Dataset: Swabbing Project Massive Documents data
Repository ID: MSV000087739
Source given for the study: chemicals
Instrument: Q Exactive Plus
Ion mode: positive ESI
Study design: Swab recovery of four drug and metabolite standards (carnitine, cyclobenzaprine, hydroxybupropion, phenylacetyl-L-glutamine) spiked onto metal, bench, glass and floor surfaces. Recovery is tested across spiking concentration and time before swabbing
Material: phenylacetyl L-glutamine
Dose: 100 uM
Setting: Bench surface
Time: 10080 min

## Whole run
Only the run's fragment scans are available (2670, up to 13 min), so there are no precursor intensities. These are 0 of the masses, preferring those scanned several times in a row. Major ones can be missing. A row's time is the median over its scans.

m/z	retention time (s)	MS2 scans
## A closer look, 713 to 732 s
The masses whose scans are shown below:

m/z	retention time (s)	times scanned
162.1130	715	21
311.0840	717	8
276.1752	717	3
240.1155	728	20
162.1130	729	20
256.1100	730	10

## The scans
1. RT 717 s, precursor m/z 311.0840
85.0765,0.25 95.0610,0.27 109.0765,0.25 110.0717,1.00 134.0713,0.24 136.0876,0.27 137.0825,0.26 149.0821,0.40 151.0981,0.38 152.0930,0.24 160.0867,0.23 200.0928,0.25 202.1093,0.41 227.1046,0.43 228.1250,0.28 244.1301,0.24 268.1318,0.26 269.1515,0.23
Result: Low-mass fragments fit 109.0765 C6H9N2+, 95.0610 C5H7N2+, 85.0765 C4H9N2+. No formula scored well. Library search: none.

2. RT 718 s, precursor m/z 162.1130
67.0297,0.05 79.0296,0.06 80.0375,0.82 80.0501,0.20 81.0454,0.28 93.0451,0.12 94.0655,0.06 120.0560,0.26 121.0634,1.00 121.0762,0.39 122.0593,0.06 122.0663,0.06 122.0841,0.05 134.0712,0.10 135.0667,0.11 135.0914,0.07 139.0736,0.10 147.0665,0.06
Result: Ion formula C7H16NO3+; adduct and structure open. A better scan would help confirm this. Much of the strong signal is not assigned to this ion.

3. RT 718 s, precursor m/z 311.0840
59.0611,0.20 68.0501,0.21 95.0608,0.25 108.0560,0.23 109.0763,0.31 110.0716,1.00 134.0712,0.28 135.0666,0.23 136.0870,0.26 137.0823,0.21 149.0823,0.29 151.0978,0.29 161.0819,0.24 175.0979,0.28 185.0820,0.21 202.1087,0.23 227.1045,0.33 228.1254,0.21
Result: Low-mass fragments fit 109.0763 C6H9N2+, 95.0608 C5H7N2+, 68.0501 C4H6N+, 59.0611 C2H7N2+. No formula scored well. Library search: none.

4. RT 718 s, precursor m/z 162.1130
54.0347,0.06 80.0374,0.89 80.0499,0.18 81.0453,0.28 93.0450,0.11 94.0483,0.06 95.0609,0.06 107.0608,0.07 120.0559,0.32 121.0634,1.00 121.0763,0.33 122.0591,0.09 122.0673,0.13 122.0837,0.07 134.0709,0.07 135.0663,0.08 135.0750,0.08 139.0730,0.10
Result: Ion formula C7H16NO3+; adduct and structure open. A better scan would help confirm this. Much of the strong signal is not assigned to this ion.

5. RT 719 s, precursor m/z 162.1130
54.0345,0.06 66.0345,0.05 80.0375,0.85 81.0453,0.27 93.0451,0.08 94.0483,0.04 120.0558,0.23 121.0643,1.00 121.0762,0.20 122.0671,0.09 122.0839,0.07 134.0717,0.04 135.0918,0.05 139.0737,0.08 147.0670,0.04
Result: Ion formula C7H16NO3+; adduct and structure open. A better scan would help confirm this. Much of the strong signal is not assigned to this ion.

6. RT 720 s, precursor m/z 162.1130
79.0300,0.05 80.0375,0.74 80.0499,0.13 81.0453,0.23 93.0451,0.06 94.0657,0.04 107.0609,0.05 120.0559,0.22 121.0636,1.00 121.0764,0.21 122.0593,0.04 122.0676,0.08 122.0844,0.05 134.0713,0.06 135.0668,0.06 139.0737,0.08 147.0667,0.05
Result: Ion formula C7H16NO3+; adduct and structure open. A better scan would help confirm this. Much of the strong signal is not assigned to this ion.

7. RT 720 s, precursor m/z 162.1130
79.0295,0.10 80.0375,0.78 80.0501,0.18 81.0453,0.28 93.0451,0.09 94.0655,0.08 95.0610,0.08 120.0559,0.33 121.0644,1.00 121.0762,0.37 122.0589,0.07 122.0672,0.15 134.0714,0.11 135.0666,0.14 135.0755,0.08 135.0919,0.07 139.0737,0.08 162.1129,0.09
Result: Ion formula C7H16NO3+; adduct and structure open. A better scan would help confirm this. Much of the strong signal is not assigned to this ion.

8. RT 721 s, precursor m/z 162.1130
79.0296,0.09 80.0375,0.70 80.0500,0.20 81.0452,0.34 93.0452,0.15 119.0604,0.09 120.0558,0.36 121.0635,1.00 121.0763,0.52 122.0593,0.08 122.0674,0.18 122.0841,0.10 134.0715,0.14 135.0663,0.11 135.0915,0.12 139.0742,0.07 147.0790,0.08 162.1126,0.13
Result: Ion formula C7H16NO3+; adduct and structure open. A better scan would help confirm this. Much of the strong signal is not assigned to this ion.

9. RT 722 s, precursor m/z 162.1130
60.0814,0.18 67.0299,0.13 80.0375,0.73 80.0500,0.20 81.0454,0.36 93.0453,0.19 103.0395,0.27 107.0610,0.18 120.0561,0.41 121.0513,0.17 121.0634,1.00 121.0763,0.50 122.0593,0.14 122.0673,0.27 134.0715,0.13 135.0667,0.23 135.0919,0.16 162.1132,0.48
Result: Ion formula C7H16NO3+; adduct and structure open. A better scan would help confirm this. Much of the strong signal is not assigned to this ion.

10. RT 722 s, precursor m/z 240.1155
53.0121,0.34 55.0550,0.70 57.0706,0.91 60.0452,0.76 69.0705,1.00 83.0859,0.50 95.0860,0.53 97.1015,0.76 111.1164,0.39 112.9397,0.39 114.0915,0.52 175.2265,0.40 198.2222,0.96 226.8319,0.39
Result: Likely formula C13H18ClNO ([M+H]+, ion C13H19ClNO+). A better scan would help confirm this. Confidence 0.74.
Peaks:
- 55.0550 = C4H7+
- 57.0706 = C4H9+
- 60.0452 = C2H6NO+
- 69.0705 = C5H9+
- 83.0859 = C6H11+
- 95.0860 = C7H11+
- 97.1015 = C7H13+
- 111.1164 = C8H15+
- 114.0915 = C6H12NO+

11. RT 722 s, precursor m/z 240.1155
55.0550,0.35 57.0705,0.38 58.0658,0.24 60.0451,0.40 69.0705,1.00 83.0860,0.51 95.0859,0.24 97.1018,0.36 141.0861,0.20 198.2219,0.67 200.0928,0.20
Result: Tentative composition C13H19ClNO+. Confidence 0.60.
Peaks:
- 55.0550 = C4H7+
- 57.0705 = C4H9+
- 58.0658 = C3H8N+
- 60.0451 = C2H6NO+
- 69.0705 = C5H9+
- 83.0860 = C6H11+
- 95.0859 = C7H11+
- 97.1018 = C7H13+

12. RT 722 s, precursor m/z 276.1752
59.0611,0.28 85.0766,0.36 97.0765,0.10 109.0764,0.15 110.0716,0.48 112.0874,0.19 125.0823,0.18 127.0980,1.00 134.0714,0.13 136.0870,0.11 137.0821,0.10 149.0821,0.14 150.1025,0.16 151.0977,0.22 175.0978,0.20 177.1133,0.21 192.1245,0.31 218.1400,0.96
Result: Low-mass fragments fit 97.0765 C5H9N2+, 85.0766 C4H9N2+, 59.0611 C2H7N2+. No formula scored well. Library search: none.

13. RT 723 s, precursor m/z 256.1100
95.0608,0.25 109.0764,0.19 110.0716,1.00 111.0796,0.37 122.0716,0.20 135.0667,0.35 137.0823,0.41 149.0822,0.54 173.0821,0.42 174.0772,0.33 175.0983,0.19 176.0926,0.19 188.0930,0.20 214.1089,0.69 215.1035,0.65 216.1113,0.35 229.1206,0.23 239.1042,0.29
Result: Probably not a sample metabolite as such: magnesium adduct ion, MgC18H16+. Confidence 0.51.

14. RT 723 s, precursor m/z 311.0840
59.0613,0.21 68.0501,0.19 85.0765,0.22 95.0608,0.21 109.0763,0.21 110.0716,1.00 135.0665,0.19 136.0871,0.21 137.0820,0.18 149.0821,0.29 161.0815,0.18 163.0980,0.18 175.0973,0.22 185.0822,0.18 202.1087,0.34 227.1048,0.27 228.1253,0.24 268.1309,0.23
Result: Low-mass fragments fit 109.0763 C6H9N2+, 95.0608 C5H7N2+, 85.0765 C4H9N2+, 68.0501 C4H6N+, 59.0613 C2H7N2+. No formula scored well. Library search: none.

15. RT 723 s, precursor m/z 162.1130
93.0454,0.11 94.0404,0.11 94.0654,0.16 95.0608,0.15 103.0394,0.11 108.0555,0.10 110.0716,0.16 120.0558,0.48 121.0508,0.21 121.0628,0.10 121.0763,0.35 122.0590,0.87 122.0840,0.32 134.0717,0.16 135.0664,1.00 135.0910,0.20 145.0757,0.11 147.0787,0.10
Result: Ion formula C7H16NO3+; adduct and structure open. A better scan would help confirm this.

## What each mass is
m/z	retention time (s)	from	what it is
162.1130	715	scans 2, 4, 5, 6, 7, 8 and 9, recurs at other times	probably C7H16NO3+ (the spectrum may be mixed) (perhaps background, or a peak's tail)
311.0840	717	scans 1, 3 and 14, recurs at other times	unknown (perhaps background, or a peak's tail)
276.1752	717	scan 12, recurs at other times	unknown (perhaps background, or a peak's tail)
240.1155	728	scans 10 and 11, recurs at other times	probably C13H18ClNO [M+H]+ (perhaps background, or a peak's tail)
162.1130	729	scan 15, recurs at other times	probably C7H16NO3+ (perhaps background, or a peak's tail)
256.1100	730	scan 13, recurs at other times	probably a magnesium adduct ion (perhaps background, or a peak's tail)